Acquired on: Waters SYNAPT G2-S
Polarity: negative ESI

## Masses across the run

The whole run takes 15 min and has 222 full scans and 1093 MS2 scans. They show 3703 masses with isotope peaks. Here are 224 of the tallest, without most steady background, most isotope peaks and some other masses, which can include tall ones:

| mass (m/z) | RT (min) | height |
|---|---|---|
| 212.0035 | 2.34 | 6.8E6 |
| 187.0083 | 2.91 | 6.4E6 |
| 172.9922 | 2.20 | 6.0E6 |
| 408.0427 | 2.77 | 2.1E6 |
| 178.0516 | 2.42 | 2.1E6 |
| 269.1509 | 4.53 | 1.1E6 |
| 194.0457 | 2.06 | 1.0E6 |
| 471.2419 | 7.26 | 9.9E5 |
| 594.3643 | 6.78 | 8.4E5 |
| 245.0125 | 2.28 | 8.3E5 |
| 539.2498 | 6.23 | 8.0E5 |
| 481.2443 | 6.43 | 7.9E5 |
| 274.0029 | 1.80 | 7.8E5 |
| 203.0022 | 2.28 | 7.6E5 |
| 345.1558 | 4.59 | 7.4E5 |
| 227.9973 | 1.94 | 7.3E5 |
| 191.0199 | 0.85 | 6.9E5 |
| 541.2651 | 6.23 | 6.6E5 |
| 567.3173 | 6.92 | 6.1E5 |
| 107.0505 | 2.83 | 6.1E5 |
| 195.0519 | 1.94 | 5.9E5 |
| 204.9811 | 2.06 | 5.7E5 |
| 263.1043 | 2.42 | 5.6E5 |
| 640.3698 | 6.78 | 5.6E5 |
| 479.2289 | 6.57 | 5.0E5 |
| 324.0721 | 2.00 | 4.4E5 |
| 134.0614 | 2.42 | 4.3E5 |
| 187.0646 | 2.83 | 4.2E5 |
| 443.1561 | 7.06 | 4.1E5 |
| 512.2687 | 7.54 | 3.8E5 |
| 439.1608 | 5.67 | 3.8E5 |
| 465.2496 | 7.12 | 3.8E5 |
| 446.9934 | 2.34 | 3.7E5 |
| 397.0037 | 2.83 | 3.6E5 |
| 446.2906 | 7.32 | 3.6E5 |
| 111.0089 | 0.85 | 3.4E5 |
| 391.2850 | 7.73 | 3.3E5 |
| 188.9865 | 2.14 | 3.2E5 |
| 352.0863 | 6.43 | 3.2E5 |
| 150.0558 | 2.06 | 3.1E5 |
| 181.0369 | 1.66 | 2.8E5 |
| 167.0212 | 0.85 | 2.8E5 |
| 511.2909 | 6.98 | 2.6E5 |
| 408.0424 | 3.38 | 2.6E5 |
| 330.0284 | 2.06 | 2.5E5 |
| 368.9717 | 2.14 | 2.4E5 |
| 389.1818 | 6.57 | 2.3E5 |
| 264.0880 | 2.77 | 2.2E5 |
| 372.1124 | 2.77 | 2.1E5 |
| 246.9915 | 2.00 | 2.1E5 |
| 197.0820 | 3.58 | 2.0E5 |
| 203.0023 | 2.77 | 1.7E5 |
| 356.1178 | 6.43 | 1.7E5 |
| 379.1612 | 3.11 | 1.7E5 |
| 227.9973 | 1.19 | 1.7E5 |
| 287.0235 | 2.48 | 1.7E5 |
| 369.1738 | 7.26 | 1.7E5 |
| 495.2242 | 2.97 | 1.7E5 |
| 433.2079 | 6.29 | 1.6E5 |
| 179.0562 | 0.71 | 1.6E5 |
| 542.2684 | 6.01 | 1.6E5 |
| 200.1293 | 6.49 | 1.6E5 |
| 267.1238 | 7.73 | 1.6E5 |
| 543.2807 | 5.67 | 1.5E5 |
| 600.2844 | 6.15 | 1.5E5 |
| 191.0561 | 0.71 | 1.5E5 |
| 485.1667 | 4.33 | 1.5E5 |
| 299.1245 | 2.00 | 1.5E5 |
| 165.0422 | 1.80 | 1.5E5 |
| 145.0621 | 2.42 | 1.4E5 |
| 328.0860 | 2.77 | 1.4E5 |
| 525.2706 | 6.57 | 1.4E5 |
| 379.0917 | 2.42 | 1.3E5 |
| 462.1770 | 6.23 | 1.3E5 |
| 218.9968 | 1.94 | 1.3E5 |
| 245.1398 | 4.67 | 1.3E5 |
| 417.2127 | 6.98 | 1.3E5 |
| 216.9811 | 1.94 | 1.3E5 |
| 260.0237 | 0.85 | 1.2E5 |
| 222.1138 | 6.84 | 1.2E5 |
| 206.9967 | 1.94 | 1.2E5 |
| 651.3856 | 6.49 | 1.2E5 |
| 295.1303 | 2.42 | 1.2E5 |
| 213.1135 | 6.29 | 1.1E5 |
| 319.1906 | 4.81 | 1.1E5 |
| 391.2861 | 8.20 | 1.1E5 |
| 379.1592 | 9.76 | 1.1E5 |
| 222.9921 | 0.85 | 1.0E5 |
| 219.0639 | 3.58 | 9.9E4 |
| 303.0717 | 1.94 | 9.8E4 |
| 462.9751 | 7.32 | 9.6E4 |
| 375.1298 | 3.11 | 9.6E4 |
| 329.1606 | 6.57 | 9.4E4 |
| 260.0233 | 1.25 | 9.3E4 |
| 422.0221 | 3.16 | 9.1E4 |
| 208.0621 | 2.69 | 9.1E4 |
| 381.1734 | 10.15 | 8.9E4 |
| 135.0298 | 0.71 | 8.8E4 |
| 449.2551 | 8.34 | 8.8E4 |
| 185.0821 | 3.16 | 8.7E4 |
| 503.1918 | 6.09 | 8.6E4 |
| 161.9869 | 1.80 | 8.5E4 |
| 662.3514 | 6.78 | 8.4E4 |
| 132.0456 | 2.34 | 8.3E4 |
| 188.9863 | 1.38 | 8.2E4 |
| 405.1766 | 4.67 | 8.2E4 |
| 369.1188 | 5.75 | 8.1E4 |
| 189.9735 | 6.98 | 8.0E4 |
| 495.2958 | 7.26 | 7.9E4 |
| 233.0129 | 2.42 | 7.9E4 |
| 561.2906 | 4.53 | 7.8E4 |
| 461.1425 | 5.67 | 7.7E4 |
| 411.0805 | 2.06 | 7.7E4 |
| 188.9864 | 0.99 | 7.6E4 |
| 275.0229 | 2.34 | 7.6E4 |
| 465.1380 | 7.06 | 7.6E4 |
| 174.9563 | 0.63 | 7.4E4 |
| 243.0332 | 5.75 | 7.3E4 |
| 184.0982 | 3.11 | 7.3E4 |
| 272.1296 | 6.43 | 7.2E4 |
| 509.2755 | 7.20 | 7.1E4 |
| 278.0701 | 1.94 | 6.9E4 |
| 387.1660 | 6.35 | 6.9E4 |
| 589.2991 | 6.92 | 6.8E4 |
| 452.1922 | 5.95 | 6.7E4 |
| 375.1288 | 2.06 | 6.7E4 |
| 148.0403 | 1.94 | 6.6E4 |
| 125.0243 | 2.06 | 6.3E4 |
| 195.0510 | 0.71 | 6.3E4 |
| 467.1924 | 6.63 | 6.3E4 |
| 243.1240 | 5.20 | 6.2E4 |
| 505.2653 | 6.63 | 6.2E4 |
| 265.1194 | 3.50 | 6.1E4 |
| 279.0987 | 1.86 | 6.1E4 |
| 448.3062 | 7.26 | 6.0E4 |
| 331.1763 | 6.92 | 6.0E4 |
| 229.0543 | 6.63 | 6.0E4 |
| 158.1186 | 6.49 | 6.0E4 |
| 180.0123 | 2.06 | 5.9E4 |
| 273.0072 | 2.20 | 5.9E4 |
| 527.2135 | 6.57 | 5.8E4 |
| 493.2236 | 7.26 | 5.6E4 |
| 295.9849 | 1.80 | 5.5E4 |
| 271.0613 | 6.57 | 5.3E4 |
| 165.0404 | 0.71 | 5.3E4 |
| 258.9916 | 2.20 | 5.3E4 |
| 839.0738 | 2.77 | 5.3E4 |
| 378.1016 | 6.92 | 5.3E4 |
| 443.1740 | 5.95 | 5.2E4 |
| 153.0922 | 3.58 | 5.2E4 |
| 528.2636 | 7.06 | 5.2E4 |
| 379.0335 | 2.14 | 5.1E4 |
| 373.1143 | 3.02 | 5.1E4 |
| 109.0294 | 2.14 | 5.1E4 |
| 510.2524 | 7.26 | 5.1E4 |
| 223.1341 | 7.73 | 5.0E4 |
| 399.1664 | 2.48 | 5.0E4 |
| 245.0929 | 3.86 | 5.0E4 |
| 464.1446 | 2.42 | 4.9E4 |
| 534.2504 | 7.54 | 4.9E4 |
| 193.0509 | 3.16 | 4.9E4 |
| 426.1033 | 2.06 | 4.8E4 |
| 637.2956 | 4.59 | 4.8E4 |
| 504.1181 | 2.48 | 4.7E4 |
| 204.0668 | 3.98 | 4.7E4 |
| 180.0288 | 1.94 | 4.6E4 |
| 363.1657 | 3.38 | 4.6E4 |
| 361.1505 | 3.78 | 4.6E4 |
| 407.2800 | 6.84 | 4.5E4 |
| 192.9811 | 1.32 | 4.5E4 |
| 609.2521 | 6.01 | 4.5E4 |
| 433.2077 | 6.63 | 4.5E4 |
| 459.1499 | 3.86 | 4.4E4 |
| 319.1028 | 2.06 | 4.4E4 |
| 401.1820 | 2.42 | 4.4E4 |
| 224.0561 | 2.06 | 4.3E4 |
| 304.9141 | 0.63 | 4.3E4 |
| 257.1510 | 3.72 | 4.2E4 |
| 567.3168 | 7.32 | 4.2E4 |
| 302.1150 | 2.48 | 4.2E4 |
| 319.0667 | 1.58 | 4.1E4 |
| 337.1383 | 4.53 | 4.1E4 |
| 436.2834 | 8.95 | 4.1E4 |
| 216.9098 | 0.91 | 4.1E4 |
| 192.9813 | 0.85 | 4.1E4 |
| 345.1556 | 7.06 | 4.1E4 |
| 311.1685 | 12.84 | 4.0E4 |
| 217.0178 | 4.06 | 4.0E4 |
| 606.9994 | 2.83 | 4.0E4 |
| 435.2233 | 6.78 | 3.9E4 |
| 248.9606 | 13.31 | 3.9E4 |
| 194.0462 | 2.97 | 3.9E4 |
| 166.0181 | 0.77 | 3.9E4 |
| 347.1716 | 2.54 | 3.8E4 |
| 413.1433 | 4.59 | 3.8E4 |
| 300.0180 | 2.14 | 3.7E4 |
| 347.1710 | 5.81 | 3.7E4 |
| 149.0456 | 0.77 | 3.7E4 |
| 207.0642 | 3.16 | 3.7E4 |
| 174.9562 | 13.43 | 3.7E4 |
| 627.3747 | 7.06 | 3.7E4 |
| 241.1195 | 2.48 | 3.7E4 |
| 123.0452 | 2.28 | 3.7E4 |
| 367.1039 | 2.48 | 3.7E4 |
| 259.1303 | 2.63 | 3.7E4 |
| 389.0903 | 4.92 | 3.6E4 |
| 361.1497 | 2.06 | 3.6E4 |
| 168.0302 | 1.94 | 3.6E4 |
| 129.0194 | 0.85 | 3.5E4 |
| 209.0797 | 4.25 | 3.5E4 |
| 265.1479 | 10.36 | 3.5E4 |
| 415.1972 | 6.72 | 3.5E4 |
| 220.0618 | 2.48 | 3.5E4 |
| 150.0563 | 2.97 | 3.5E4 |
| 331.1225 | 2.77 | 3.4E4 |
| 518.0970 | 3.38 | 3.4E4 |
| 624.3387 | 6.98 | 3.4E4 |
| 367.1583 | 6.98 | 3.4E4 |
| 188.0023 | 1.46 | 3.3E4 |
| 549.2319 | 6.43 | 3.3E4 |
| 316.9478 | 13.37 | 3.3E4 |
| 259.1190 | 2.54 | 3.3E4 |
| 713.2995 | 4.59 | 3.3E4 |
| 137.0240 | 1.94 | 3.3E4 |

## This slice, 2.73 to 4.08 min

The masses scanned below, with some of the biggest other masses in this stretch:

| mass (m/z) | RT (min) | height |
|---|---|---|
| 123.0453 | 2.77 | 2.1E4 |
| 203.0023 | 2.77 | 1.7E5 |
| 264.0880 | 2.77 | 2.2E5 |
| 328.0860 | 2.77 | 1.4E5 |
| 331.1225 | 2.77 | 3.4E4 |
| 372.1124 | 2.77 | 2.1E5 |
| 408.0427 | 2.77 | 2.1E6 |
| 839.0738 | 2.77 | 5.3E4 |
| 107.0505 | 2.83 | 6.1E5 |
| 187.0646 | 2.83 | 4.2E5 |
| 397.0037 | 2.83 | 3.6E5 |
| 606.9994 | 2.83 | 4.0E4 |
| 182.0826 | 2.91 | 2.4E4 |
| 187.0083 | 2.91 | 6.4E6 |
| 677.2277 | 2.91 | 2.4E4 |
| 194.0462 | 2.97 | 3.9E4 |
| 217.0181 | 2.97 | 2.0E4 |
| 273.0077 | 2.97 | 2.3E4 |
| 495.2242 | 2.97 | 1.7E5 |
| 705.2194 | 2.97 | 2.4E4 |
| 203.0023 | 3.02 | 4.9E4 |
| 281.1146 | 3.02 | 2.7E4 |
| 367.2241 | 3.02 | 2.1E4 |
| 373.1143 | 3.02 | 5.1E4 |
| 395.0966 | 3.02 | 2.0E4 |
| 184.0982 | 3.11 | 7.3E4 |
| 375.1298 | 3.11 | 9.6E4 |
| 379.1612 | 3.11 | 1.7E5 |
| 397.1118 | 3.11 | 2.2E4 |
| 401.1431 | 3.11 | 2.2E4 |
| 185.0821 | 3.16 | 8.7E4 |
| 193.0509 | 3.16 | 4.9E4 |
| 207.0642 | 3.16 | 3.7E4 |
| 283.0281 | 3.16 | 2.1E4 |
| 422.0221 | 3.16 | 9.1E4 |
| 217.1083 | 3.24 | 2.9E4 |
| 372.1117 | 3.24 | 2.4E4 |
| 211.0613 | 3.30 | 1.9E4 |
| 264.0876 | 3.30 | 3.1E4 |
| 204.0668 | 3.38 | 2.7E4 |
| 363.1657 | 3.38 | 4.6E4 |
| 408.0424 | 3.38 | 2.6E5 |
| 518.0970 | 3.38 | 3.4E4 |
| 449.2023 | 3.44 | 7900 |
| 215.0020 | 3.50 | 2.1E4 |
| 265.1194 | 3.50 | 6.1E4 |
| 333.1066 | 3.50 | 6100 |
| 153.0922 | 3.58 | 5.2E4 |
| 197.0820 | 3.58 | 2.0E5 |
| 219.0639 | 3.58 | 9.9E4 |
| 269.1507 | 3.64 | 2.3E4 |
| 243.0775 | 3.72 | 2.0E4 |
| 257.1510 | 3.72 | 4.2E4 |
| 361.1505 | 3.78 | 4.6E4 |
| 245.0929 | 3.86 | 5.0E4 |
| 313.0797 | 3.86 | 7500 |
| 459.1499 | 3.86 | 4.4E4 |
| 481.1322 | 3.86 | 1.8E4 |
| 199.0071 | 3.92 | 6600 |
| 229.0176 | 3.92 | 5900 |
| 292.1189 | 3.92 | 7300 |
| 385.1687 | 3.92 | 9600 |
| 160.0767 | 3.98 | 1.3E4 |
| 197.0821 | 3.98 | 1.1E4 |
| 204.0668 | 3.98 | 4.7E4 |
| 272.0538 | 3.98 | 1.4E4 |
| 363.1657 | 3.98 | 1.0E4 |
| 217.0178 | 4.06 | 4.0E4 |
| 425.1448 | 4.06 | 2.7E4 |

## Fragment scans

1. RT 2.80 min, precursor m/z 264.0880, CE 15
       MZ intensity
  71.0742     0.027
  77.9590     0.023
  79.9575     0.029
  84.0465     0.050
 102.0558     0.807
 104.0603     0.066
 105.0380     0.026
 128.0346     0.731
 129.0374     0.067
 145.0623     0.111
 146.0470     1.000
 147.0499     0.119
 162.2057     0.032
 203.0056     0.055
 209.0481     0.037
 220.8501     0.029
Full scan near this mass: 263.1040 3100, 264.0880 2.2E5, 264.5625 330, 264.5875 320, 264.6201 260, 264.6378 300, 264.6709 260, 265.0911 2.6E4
Best structure, with high confidence: N-Phenylacetylglutamic acid, O=C(O)CCC(NC(=O)Cc1ccccc1)C(=O)O (C13H15NO5, [M-H]-). (p = 0.91).
Peak formulas, by exact mass: 146.0470 = C5H8NO4- (C8H6O lost) | 128.0346 = C5H6NO3- (C8H8O2 lost) | 102.0558 = C4H8NO2- (C9H6O3 lost) | 84.0465 = C4H6NO- (C9H8O4 lost)
Candidates for C13H15NO5 [M-H]-, with the chance of each: N-Phenylacetylglutamic acid, O=C(O)CCC(NC(=O)Cc1ccccc1)C(=O)O 91% | not listed 9%

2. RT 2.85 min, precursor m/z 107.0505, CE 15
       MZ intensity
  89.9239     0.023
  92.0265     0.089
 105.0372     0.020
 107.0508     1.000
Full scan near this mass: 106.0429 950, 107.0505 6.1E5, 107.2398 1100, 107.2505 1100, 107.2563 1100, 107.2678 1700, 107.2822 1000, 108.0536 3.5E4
The ion is C7H7O-. (p = 0.97)

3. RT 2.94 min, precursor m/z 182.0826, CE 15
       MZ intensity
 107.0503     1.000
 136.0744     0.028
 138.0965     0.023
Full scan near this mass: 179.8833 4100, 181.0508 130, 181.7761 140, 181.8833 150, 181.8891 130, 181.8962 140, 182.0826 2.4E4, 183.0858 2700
Best ion formula, uncertain: C9H12NO3-. (p = 0.84).
Peak formulas, by exact mass: 107.0503 = C7H7O- (C2H5NO2 lost)

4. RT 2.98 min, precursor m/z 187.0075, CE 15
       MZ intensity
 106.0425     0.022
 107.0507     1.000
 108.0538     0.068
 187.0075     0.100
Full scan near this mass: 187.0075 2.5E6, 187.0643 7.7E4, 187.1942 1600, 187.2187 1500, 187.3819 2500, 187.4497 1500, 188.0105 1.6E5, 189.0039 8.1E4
The ion is C7H7O4S-. (p = 1.00).
Peak formulas, by exact mass: 187.0075 = precursor | 107.0507 = C7H7O- (SO3 lost)

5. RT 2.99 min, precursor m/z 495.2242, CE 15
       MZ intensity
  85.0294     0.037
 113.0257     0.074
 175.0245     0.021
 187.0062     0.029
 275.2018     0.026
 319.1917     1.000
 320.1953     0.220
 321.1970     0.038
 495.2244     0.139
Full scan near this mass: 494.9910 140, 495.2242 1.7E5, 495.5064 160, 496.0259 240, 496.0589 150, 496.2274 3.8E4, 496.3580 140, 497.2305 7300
Likely formula C25H36O10 ([M-H]-, ion C25H35O10-). (p = 0.88).
Peak formulas, by exact mass: 495.2244 = precursor | 319.1917 = C19H27O4- (C6H8O6 lost) | 113.0257 = C5H5O3-

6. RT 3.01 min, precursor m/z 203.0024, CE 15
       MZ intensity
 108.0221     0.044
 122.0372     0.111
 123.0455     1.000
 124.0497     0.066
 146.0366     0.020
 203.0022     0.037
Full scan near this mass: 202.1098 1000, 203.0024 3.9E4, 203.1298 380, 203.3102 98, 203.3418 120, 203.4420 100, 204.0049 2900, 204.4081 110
Likely formula C7H8O5S ([M-H]-, ion C7H7O5S-). (p = 0.97).
Peak formulas, by exact mass: 203.0022 = precursor | 123.0455 = C7H7O2- (SO3 lost)
Candidates for C7H8O5S [M-H]-, with the chance of each: 2-Methoxyphenol sulfate, COc1ccccc1OS(=O)(=O)O 26% | 3-Methoxyphenol sulfate, COc1cccc(OS(=O)(=O)O)c1 7% | not listed 67%

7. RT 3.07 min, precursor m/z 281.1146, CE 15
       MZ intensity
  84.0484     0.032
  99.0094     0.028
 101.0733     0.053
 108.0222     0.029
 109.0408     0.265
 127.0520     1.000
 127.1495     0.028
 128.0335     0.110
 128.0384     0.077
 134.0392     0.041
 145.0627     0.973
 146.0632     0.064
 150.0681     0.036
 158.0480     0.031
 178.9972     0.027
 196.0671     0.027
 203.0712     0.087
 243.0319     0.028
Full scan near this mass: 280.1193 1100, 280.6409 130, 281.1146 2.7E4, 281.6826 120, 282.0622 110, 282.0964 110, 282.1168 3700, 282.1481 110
Likely formula C13H18N2O5 ([M-H]-, ion C13H17N2O5-). (p = 0.97).
Peak formulas, by exact mass: 203.0712 = C12H11O3- (CH6N2O2 lost) | 145.0627 = C5H9N2O3- (C8H8O2 lost) | 127.0520 = C5H7N2O2- (C8H10O3 lost) | 109.0408 = C5H5N2O- (C8H12O4 lost) | 101.0733 = C4H9N2O- (C9H8O4 lost)
Candidates for C13H18N2O5 [M-H]-, with the chance of each: COc1cc(CNC(CCC(N)=O)C(=O)O)ccc1O 50% | NC(=O)CCC(NCCc1ccc(O)c(O)c1)C(=O)O 12% | NC(CCC(=O)NCCc1ccc(O)c(O)c1)C(=O)O 4% | not listed 34%

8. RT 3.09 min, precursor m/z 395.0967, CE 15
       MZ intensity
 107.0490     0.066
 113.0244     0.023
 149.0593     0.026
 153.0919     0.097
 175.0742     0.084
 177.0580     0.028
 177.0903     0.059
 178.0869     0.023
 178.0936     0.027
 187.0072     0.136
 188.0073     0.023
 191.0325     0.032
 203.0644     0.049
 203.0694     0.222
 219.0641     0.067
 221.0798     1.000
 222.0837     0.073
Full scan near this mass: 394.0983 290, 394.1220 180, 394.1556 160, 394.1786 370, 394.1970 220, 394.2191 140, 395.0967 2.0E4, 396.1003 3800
Best ion formula, uncertain: C16H20NaO10-. Another ion of the same compound would help confirm this. (p = 0.79).
Peak formulas, by exact mass: 221.0798 = C10H14NaO4- (C6H6O6 lost) | 219.0641 = C10H12NaO4- (C6H8O6 lost) | 203.0694 = C10H12NaO3- (C6H8O7 lost) | 177.0903 = C9H14NaO2- | 175.0742 = C9H12NaO2- | 153.0919 = C9H13O2-

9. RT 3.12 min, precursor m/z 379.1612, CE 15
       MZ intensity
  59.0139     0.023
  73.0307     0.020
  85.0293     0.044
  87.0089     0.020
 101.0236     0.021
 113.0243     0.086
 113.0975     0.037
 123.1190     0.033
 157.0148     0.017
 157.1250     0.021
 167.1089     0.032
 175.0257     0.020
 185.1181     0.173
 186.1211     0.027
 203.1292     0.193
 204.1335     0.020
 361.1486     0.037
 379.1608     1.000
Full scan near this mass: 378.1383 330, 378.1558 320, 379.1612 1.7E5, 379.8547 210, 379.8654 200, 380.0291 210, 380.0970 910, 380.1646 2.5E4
Likely formula C16H28O10 ([M-H]-, ion C16H27O10-). (p = 0.92).
Peak formulas, by exact mass: 379.1608 = precursor | 361.1486 = C16H25O9- (H2O lost) | 203.1292 = C10H19O4- (C6H8O6 lost) | 185.1181 = C10H17O3- (C6H10O7 lost) | 175.0257 = C6H7O6- | 167.1089 = C10H15O2- | 157.0148 = C6H5O5- | 123.1190 = C9H15- | 113.0975 = C7H13O- | 113.0243 = C5H5O3- | 101.0236 = C4H5O3- | 87.0089 = C3H3O3- | 85.0293 = C4H5O2- | 73.0307 = C3H5O2- | 59.0139 = C2H3O2-

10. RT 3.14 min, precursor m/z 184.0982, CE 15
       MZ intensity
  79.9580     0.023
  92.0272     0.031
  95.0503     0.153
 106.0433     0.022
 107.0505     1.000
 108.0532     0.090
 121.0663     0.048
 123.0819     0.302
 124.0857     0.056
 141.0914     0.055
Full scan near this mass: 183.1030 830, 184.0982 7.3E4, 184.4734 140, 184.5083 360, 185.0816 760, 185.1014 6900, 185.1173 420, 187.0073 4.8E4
Best ion formula, uncertain: C9H14NO3-. (p = 0.80).
Peak formulas, by exact mass: 141.0914 = C8H13O2- (HNCO lost) | 123.0819 = C8H11O- (CH3NO2 lost) | 121.0663 = C8H9O- (CH5NO2 lost) | 107.0505 = C7H7O- (C2H7NO2 lost) | 95.0503 = C6H7O- (C3H7NO2 lost)

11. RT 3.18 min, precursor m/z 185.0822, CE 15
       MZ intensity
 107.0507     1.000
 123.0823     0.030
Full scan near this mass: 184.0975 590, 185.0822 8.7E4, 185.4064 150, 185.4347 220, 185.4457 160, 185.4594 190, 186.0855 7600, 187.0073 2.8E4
Likely formula C9H14O4 ([M-H]-, ion C9H13O4-). (p = 0.93).
Peak formulas, by exact mass: 107.0507 = C7H7O- (C2H6O3 lost)
Candidates for C9H14O4 [M-H]-, with the chance of each: 1,1-Cyclopentanediacetic acid, O=C(O)CC1(CC(=O)O)CCCC1 6% | 2-[3-(carboxymethyl)cyclopentyl]acetic acid, O=C(O)CC1CCC(CC(=O)O)C1 4% | not listed 90%

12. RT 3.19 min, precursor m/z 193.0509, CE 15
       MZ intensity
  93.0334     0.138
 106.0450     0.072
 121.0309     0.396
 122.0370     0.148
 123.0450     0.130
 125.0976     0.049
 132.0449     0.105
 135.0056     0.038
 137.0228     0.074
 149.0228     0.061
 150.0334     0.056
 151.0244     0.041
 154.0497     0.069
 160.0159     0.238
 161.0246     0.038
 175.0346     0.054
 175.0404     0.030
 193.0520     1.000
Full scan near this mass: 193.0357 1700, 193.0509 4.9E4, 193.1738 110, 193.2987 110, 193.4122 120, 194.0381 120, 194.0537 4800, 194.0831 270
The ion is C10H9O4-. (p = 0.95).
Peak formulas, by exact mass: 193.0520 = precursor | 175.0404 = C10H7O3- (H2O lost) | 161.0246 = C9H5O3- (CH4O lost) | 123.0450 = C7H7O2- (C3H2O2 lost) | 121.0309 = C7H5O2- (C3H4O2 lost) | 93.0334 = C6H5O- (C4H4O3 lost)

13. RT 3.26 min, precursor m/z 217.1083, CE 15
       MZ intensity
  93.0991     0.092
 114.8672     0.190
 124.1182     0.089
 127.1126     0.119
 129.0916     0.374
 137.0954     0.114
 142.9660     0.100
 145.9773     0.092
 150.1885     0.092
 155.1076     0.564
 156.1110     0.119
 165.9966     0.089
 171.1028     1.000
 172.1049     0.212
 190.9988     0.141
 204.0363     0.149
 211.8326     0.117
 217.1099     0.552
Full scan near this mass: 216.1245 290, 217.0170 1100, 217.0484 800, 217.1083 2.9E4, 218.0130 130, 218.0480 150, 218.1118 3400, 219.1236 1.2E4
The ion is C10H17O5-. (p = 0.90).
Peak formulas, by exact mass: 217.1099 = precursor | 171.1028 = C9H15O3- (CH2O2 lost) | 155.1076 = C9H15O2- (CH2O3 lost) | 129.0916 = C7H13O2- (C3H4O3 lost) | 127.1126 = C8H15O- (C2H2O4 lost)

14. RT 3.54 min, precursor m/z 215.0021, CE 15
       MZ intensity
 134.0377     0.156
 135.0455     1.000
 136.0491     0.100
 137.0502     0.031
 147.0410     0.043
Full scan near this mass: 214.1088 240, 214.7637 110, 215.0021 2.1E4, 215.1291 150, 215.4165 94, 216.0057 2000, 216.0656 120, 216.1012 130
Likely formula C8H8O5S ([M-H]-, ion C8H7O5S-). (p = 1.00).
Peak formulas, by exact mass: 135.0455 = C8H7O2- (SO3 lost)
Candidates for C8H8O5S [M-H]-, with the chance of each: (5-ethenyl-2-hydroxyphenyl)oxidanesulfonic acid, C=Cc1ccc(O)c(OS(=O)(=O)O)c1 21% | (4-ethenyl-2-hydroxyphenyl) hydrogen sulfate, C=Cc1ccc(OS(=O)(=O)O)c(O)c1 (in silico) 5% | not listed 74%

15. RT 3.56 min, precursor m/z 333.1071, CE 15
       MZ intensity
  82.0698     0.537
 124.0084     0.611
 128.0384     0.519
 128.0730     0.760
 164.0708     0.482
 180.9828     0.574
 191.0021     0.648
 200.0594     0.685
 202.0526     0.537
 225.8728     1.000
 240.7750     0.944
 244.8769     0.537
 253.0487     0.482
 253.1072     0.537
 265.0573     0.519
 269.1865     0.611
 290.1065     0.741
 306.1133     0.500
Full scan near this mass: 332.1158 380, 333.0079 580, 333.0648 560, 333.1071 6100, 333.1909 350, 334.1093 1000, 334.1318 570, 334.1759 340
Best ion formula, uncertain: C14H18N2NaO6-. Another ion of the same compound would help confirm this.

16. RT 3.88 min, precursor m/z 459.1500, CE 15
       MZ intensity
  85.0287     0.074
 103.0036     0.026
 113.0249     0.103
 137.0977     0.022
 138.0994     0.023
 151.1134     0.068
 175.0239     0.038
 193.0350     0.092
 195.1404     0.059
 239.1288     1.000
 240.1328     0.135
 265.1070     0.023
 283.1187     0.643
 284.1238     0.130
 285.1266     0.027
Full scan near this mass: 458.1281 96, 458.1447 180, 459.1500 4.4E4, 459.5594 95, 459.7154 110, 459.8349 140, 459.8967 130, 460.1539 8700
Best ion formula, uncertain: C20H27O12-. This scan alone may not settle the call. (p = 0.77).
Peak formulas, by exact mass: 283.1187 = C14H19O6- (C6H8O6 lost) | 239.1288 = C13H19O4- | 195.1404 = C12H19O2- | 193.0350 = C6H9O7- | 151.1134 = C10H15O- | 113.0249 = C5H5O3- | 85.0287 = C4H5O2-

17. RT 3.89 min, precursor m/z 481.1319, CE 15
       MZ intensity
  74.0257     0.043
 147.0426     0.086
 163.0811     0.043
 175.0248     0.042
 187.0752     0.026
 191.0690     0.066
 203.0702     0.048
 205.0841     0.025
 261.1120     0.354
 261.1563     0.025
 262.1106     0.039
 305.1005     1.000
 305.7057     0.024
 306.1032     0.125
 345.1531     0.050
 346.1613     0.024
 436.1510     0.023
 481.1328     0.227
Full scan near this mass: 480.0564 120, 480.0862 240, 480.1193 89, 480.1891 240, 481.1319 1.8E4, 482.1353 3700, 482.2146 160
Best ion formula, uncertain: C20H26NaO12-. Another ion of the same compound would help confirm this. (p = 0.77).
Peak formulas, by exact mass: 481.1328 = precursor | 305.1005 = C14H18NaO6- (C6H8O6 lost) | 191.0690 = C9H12NaO3- | 175.0248 = C6H7O6- | 147.0426 = C7H8NaO2-

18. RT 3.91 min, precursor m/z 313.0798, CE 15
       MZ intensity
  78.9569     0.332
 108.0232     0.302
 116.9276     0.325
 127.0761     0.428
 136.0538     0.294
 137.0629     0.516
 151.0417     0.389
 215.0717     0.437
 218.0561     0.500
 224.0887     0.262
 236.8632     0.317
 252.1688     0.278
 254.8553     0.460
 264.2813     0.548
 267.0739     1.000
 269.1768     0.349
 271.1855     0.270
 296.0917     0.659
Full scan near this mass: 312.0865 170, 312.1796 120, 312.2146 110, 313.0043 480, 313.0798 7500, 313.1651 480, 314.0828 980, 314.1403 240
Best ion formula, uncertain: C14H14N2NaO5-. Another ion of the same compound would help confirm this.

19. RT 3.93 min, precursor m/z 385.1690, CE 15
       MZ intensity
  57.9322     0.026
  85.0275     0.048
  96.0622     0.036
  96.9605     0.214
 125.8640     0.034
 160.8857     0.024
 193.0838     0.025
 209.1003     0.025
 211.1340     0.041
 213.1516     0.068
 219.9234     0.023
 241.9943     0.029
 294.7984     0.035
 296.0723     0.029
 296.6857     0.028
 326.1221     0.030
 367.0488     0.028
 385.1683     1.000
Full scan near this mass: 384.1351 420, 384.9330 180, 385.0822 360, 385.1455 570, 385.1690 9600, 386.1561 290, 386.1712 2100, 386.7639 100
Likely formula C19H30O6S ([M-H]-, ion C19H29O6S-). This scan alone may not settle the call. (p = 0.90).
Peak formulas, by exact mass: 385.1683 = precursor | 213.1516 = C12H21O3- (C7H8O3S lost) | 211.1340 = C12H19O3- (C7H10O3S lost) | 209.1003 = C12H17OS- (C7H12O5 lost) | 96.9605 = HO4S-
Candidates for C19H30O6S [M-H]-, with the chance of each: CC12CCC(OS(=O)(=O)O)CC1=CCC1C2CCC2(C)C(O)C(O)CC12 9% | CC12CCC3C(CCC4C(O)C(OS(=O)(=O)O)CCC43C)C1CCC2=O 7% | 11-beta-Hydroxyandrosterone-3-sulfate, CC12CC(O)C3C(CCC4CC(OS(=O)(=O)O)CCC43C)C1CCC2=O 7% | CC12CCC(O)CC1=CC(O)C1C2CCC2(C)C(OS(=O)(=O)O)CCC12 3% | not listed 74%

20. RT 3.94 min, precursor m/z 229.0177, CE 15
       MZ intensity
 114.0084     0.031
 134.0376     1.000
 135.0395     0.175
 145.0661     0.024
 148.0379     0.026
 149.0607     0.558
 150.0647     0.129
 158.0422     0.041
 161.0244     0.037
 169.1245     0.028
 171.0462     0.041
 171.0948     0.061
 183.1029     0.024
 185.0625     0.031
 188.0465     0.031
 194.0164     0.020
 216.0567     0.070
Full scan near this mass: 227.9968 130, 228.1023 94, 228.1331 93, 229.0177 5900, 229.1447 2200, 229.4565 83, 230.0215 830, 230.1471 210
Likely formula C9H10O5S ([M-H]-, ion C9H9O5S-). This scan alone may not settle the call. (p = 0.90).
Peak formulas, by exact mass: 149.0607 = C9H9O2- (SO3 lost)
Candidates for C9H10O5S [M-H]-, with the chance of each: CC=Cc1cc(O)cc(OS(=O)(=O)O)c1 (in silico) 13% | not listed 87%

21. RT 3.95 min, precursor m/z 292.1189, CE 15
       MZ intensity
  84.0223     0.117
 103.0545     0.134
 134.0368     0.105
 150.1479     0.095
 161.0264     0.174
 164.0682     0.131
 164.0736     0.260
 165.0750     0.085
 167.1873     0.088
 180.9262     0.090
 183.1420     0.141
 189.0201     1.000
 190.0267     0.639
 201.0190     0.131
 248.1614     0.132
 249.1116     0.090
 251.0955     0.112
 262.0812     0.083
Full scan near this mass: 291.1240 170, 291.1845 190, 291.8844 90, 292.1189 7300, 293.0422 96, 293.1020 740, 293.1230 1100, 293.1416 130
Best ion formula, uncertain: C15H18NO5-. This scan alone may not settle the call. (p = 0.79).
Peak formulas, by exact mass: 249.1116 = C14H17O4- (HNCO lost) | 103.0545 = C8H7- (C7H11NO5 lost)

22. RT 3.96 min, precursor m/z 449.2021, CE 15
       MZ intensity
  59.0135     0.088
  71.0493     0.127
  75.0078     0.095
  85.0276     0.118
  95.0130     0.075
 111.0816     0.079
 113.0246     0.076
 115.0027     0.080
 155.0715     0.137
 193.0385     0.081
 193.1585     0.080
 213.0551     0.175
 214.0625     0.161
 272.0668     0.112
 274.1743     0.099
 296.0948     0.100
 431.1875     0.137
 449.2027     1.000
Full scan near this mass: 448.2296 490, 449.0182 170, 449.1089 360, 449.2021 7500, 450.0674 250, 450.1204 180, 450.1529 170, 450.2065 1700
Best ion formula, uncertain: C20H33O11-. This spectrum alone may not be enough to confirm it.

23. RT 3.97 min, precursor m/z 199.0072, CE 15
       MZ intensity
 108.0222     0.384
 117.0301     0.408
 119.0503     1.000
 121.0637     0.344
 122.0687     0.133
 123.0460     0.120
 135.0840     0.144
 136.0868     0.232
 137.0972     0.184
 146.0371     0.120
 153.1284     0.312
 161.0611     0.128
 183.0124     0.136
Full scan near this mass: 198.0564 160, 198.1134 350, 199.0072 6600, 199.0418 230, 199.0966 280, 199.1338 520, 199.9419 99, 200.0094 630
Best ion formula, uncertain: C8H7O4S-. This scan alone may not settle the call. Much of the strong signal is not assigned to this ion.

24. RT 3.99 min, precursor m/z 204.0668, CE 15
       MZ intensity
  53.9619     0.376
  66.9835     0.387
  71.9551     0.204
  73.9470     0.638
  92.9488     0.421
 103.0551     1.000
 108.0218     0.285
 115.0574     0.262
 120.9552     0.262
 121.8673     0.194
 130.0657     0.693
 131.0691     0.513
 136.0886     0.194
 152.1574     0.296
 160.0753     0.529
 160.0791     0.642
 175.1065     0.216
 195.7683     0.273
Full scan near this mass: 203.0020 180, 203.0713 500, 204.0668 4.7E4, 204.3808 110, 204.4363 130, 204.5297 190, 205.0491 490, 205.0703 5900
Best ion formula, uncertain: C11H10NO3-. Much of the strong signal is not assigned to this ion.

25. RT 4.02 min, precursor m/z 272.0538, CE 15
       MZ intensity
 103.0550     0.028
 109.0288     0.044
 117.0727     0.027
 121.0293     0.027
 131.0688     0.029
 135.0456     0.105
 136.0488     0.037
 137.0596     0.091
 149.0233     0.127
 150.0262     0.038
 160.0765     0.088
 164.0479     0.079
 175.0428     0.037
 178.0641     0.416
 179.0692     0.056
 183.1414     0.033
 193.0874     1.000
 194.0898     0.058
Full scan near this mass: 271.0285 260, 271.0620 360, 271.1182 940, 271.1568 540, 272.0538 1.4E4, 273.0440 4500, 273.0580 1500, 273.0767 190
Best ion formula, uncertain: C12H11NNaO5-. Another ion of the same compound would help confirm this. Much of the strong signal is not assigned to this ion.

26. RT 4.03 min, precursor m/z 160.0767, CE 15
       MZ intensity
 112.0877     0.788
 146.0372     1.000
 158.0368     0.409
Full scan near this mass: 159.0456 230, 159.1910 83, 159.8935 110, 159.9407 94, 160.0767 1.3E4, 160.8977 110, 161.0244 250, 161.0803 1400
Best ion formula, uncertain: C10H10NO-. This scan alone may not settle the call. Much of the strong signal is not assigned to this ion.

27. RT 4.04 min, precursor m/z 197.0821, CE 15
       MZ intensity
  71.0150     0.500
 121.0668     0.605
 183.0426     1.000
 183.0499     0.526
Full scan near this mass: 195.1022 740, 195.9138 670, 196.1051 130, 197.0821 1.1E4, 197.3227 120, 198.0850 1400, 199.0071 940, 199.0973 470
The ion is C10H13O4-. Much of the strong signal is not assigned to this ion.

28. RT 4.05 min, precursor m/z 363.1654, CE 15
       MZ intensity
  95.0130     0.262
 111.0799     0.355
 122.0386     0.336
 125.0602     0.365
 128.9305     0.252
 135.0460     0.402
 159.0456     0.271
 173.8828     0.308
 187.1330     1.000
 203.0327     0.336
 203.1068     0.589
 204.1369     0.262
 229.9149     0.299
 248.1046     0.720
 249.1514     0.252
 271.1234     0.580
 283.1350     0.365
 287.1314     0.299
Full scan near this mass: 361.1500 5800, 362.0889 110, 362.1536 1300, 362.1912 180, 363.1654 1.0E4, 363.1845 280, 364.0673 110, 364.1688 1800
Best ion formula, uncertain: C16H27O9-. Another ion of the same compound would help confirm this.

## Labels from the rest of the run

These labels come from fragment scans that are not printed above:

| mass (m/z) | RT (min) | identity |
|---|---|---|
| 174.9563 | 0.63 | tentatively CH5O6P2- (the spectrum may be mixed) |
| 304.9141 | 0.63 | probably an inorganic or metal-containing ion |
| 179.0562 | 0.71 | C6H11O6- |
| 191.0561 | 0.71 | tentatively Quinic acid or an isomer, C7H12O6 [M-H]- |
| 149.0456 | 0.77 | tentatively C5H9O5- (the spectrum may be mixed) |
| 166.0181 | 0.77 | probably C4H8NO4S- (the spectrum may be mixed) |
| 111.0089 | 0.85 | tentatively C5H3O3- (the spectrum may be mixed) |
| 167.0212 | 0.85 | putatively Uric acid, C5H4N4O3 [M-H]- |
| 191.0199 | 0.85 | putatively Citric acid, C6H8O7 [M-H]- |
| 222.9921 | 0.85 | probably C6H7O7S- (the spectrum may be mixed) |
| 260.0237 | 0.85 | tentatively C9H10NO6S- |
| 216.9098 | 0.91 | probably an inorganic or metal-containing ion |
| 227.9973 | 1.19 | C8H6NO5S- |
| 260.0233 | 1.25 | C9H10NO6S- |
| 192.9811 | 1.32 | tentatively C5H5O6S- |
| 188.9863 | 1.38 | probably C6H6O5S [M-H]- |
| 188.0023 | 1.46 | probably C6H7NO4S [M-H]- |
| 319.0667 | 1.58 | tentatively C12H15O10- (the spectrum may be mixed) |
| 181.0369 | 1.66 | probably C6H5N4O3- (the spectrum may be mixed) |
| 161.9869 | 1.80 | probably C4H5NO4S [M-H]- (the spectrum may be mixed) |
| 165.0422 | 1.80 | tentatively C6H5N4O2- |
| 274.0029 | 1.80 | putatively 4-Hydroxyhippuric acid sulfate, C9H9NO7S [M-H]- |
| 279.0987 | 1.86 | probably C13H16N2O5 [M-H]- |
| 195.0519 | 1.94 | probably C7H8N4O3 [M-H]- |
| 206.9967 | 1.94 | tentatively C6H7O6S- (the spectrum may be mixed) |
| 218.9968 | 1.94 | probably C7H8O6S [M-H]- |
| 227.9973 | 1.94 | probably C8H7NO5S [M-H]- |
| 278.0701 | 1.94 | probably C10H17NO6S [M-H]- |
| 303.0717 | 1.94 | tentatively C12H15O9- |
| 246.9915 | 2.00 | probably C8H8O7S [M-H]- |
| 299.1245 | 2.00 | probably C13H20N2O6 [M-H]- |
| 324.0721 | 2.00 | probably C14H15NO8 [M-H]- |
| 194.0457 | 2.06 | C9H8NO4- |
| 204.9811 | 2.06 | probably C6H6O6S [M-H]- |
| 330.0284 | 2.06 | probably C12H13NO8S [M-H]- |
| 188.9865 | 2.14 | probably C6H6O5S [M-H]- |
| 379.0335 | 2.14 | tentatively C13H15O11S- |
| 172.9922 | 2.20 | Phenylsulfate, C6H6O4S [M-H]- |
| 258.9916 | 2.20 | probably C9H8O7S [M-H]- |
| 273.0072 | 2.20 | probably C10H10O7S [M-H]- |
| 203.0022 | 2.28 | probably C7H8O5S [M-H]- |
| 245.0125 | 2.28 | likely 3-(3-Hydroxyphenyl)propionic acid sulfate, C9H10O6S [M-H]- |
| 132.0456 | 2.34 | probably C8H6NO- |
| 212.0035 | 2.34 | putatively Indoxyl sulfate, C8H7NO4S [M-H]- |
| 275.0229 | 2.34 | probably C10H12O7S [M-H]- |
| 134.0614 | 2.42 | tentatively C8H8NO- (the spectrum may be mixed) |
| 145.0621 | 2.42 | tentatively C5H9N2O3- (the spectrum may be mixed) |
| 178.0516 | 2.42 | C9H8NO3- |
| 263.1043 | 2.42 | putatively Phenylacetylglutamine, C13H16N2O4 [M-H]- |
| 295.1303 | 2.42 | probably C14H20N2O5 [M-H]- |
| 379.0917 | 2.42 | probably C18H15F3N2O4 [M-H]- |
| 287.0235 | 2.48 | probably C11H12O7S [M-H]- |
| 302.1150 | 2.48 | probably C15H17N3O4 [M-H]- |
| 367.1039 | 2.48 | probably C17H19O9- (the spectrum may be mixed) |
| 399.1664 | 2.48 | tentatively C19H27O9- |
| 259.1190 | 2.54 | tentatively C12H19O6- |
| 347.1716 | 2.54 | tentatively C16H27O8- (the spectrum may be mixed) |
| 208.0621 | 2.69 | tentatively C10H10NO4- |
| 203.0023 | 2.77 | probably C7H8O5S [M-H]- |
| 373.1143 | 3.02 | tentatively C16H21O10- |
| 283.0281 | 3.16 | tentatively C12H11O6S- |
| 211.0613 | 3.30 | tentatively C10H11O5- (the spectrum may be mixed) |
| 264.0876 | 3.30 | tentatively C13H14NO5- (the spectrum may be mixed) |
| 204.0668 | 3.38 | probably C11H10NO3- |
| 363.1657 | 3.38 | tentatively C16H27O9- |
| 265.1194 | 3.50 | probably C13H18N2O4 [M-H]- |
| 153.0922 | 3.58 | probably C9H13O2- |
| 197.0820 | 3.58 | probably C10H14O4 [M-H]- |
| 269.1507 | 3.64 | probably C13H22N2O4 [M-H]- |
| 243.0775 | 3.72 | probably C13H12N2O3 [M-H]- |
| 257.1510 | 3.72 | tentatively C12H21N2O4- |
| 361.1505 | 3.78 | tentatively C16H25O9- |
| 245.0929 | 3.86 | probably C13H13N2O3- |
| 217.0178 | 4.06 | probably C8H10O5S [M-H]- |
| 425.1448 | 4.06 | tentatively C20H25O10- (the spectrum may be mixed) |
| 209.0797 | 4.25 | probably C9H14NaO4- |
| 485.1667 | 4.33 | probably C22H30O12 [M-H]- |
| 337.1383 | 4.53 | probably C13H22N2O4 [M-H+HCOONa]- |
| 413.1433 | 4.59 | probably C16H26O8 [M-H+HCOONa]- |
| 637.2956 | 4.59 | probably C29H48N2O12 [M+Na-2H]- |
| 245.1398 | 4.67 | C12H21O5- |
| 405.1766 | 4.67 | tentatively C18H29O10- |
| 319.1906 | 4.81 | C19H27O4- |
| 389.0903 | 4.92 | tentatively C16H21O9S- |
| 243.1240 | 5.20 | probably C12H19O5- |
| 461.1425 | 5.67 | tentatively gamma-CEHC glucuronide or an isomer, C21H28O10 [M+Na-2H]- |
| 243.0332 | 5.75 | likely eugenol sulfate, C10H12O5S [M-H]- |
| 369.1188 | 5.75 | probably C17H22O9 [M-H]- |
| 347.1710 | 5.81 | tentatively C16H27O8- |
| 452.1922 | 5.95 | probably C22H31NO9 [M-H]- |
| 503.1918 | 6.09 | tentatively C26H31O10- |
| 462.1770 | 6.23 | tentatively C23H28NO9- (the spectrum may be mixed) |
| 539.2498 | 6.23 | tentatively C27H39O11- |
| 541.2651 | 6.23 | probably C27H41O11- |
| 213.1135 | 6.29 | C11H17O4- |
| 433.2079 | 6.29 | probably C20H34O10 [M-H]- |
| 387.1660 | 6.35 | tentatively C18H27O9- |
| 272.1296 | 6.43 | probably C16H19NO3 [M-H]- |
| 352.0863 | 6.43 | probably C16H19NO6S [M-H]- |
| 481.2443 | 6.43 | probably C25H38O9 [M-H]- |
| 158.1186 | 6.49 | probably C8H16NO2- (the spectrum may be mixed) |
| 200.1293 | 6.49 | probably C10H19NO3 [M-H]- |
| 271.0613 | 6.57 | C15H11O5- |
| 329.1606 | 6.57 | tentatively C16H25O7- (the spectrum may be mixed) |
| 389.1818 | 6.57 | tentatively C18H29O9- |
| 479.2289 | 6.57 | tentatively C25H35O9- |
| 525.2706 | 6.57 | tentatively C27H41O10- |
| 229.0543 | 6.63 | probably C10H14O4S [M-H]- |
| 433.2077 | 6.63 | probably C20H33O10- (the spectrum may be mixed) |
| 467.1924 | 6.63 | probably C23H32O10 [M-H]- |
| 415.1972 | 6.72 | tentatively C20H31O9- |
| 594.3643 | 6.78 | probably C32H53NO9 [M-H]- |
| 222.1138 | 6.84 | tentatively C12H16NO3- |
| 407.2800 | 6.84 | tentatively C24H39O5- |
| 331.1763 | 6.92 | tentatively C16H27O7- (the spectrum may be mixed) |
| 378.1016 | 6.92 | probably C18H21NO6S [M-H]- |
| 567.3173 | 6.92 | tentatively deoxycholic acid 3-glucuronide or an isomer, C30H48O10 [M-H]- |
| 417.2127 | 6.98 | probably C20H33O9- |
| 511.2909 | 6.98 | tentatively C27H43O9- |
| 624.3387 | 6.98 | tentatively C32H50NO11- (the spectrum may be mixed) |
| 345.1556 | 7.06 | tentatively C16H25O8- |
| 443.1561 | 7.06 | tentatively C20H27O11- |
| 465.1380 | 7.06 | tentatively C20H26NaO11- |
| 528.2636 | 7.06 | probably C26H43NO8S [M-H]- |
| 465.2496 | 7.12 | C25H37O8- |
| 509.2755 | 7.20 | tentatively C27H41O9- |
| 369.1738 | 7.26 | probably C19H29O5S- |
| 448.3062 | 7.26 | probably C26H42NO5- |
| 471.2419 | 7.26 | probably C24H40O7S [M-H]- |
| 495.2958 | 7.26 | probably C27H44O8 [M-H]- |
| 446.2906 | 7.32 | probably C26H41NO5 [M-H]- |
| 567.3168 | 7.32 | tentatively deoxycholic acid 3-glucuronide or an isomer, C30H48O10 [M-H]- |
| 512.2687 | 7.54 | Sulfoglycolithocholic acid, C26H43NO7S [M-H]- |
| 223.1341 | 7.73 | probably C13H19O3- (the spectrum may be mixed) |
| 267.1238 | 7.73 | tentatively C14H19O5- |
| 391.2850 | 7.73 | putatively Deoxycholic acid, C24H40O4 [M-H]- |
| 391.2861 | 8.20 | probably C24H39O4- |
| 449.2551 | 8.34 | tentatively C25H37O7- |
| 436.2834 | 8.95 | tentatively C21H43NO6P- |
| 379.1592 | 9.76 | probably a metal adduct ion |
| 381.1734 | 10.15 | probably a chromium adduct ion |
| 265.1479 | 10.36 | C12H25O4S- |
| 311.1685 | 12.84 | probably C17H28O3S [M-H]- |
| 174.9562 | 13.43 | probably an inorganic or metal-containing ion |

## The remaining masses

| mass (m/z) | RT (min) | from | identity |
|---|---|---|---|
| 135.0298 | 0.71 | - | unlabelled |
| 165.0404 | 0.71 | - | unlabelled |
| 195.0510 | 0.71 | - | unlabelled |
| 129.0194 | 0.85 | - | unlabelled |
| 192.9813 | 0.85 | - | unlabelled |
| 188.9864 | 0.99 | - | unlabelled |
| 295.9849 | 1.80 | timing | probably [M+Na-2H]- of the molecule that gives 274.0029 (putatively 4-Hydroxyhippuric acid sulfate) |
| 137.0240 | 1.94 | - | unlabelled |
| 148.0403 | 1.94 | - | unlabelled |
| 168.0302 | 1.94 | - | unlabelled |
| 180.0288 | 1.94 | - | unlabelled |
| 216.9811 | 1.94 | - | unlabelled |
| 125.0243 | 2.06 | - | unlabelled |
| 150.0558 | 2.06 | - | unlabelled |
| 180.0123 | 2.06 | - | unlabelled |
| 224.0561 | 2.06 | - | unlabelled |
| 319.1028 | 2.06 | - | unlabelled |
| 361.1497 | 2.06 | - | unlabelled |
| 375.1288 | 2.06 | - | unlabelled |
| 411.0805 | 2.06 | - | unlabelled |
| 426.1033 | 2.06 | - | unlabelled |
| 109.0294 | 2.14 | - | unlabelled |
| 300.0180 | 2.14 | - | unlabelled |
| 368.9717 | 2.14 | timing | probably [2M+Na-2H]- of the molecule that gives 172.9922 (Phenylsulfate) |
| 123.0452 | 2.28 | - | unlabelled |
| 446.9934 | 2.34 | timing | probably [2M+Na-2H]- of the molecule that gives 212.0035 (putatively Indoxyl sulfate) |
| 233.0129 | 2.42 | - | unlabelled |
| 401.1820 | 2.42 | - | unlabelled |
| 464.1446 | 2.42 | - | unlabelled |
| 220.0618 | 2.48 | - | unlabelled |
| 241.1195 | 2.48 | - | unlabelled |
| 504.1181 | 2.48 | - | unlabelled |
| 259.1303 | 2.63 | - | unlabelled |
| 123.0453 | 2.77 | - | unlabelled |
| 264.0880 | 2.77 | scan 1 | N-Phenylacetylglutamic acid, C13H15NO5 [M-H]- |
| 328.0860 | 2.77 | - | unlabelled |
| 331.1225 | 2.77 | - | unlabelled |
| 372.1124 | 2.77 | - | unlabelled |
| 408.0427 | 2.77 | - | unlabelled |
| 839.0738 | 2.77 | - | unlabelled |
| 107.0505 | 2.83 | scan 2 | C7H7O- |
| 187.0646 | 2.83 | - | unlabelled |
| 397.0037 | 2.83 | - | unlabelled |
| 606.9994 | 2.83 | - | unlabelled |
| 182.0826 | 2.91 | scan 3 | tentatively C9H12NO3- |
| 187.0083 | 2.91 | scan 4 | C7H7O4S- |
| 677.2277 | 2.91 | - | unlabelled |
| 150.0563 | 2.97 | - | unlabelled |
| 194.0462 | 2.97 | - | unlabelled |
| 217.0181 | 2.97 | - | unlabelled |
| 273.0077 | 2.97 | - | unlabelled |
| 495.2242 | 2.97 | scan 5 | probably C25H36O10 [M-H]- |
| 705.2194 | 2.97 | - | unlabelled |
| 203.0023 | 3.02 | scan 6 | probably C7H8O5S [M-H]- |
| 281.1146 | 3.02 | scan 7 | probably C13H18N2O5 [M-H]- |
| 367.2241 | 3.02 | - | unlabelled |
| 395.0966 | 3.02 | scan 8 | tentatively C16H20NaO10- |
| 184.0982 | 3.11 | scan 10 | tentatively C9H14NO3- |
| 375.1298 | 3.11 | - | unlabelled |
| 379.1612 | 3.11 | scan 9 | probably C16H28O10 [M-H]- |
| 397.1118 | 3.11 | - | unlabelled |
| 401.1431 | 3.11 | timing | probably [M+Na-2H]- of the molecule that gives 379.1612 (C16H28O10) |
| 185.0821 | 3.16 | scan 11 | probably C9H14O4 [M-H]- |
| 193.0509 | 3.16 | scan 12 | C10H9O4- |
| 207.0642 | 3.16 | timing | probably [M+Na-2H]- of the molecule that gives 185.0821 (C9H14O4) |
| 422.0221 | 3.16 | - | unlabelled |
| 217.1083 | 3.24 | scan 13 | C10H17O5- |
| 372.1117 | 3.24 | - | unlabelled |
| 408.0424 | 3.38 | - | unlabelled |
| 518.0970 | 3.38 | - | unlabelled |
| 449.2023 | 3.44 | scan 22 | tentatively C20H33O11- |
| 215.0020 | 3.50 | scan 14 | probably C8H8O5S [M-H]- |
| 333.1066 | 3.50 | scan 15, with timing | probably [M-H+HCOONa]- of the molecule that gives 265.1194 (C13H18N2O4) |
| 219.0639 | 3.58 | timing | probably [M+Na-2H]- of the molecule that gives 197.0820 (C10H14O4) |
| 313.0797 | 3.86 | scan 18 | tentatively C14H14N2NaO5- |
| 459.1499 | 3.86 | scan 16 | tentatively C20H27O12- |
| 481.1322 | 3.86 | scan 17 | tentatively C20H26NaO12- |
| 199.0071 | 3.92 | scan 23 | tentatively C8H7O4S- (the spectrum may be mixed) |
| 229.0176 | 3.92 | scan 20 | probably C9H10O5S [M-H]- |
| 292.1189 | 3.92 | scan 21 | tentatively C15H18NO5- |
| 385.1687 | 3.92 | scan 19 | probably C19H30O6S [M-H]- |
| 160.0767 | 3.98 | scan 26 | tentatively C10H10NO- (the spectrum may be mixed) |
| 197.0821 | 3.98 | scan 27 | probably C10H13O4- (the spectrum may be mixed) |
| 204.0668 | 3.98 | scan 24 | tentatively C11H10NO3- (the spectrum may be mixed) |
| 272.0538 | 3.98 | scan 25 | tentatively C12H11NNaO5- (the spectrum may be mixed) |
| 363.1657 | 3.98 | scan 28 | tentatively C16H27O9- |
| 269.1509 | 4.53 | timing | probably [M-H]- of the molecule that gives 337.1383 (C13H22N2O4) |
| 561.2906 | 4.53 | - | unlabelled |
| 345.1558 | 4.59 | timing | probably [M-H]- of the molecule that gives 413.1433 (C16H26O8) |
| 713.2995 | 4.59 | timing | probably [2M+Na-2H]- of the molecule that gives 413.1433 (C16H26O8) |
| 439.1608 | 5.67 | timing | probably [M-H]- of the molecule that gives 461.1425 (tentatively gamma-CEHC glucuronide or an isomer) |
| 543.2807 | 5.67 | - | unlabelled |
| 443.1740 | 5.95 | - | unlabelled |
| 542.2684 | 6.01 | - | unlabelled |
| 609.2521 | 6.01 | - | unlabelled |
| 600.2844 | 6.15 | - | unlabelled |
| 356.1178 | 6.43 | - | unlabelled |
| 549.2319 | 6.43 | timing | probably [M-H+HCOONa]- of the molecule that gives 481.2443 (C25H38O9) |
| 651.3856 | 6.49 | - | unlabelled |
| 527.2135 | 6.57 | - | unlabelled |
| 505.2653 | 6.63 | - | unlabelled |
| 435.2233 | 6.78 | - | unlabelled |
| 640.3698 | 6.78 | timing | probably [M+HCOO]- of the molecule that gives 594.3643 (C32H53NO9) |
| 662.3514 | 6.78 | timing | probably [M-H+HCOONa]- of the molecule that gives 594.3643 (C32H53NO9) |
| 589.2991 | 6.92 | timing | probably [M+Na-2H]- of the molecule that gives 567.3173 (tentatively deoxycholic acid 3-glucuronide or an isomer) |
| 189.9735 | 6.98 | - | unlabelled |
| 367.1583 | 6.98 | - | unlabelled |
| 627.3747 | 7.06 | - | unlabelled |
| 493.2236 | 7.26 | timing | probably [M+Na-2H]- of the molecule that gives 471.2419 (C24H40O7S) |
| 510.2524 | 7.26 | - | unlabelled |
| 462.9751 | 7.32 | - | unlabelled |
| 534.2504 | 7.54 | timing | probably [M+Na-2H]- of the molecule that gives 512.2687 (Sulfoglycolithocholic acid) |
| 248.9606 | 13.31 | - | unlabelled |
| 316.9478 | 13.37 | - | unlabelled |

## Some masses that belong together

- At 1.80 min, 2 masses probably come from one molecule, putatively 4-Hydroxyhippuric acid sulfate (C9H9NO7S): 274.0029 [M-H]- and 295.9849 [M+Na-2H]-.
- At 2.20 min, 2 masses probably come from one molecule, Phenylsulfate (C6H6O4S): 172.9922 [M-H]- and 368.9717 [2M+Na-2H]-.
- At 2.34 min, 2 masses probably come from one molecule, putatively Indoxyl sulfate (C8H7NO4S): 212.0035 [M-H]- and 446.9934 [2M+Na-2H]-.
- At 3.11 min, 2 masses probably come from one molecule, C16H28O10: 379.1612 [M-H]- and 401.1431 [M+Na-2H]-.
- At 3.16 min, 2 masses probably come from one molecule, C9H14O4: 185.0821 [M-H]- and 207.0642 [M+Na-2H]-.
- At 3.50 min, 2 masses probably come from one molecule, C13H18N2O4: 265.1194 [M-H]- and 333.1066 [M-H+HCOONa]-.
- At 3.58 min, 2 masses probably come from one molecule, C10H14O4: 197.0820 [M-H]- and 219.0639 [M+Na-2H]-.
- At 4.53 min, 2 masses probably come from one molecule, C13H22N2O4: 337.1383 [M-H+HCOONa]- and 269.1509 [M-H]-.
- At 4.59 min, 3 masses probably come from one molecule, C16H26O8: 413.1433 [M-H+HCOONa]-, 345.1558 [M-H]- and 713.2995 [2M+Na-2H]-.
- At 5.67 min, 2 masses probably come from one molecule, tentatively gamma-CEHC glucuronide or an isomer (C21H28O10): 461.1425 [M+Na-2H]- and 439.1608 [M-H]-.
- At 6.43 min, 2 masses probably come from one molecule, C25H38O9: 481.2443 [M-H]- and 549.2319 [M-H+HCOONa]-.
- At 6.78 min, 3 masses probably come from one molecule, C32H53NO9: 594.3643 [M-H]-, 640.3698 [M+HCOO]- and 662.3514 [M-H+HCOONa]-.
- At 6.92 min, 2 masses probably come from one molecule, tentatively deoxycholic acid 3-glucuronide or an isomer (C30H48O10): 567.3173 [M-H]- and 589.2991 [M+Na-2H]-.
- At 7.26 min, 2 masses probably come from one molecule, C24H40O7S: 471.2419 [M-H]- and 493.2236 [M+Na-2H]-.
- At 7.54 min, 2 masses probably come from one molecule, Sulfoglycolithocholic acid (C26H43NO7S): 512.2687 [M-H]- and 534.2504 [M+Na-2H]-.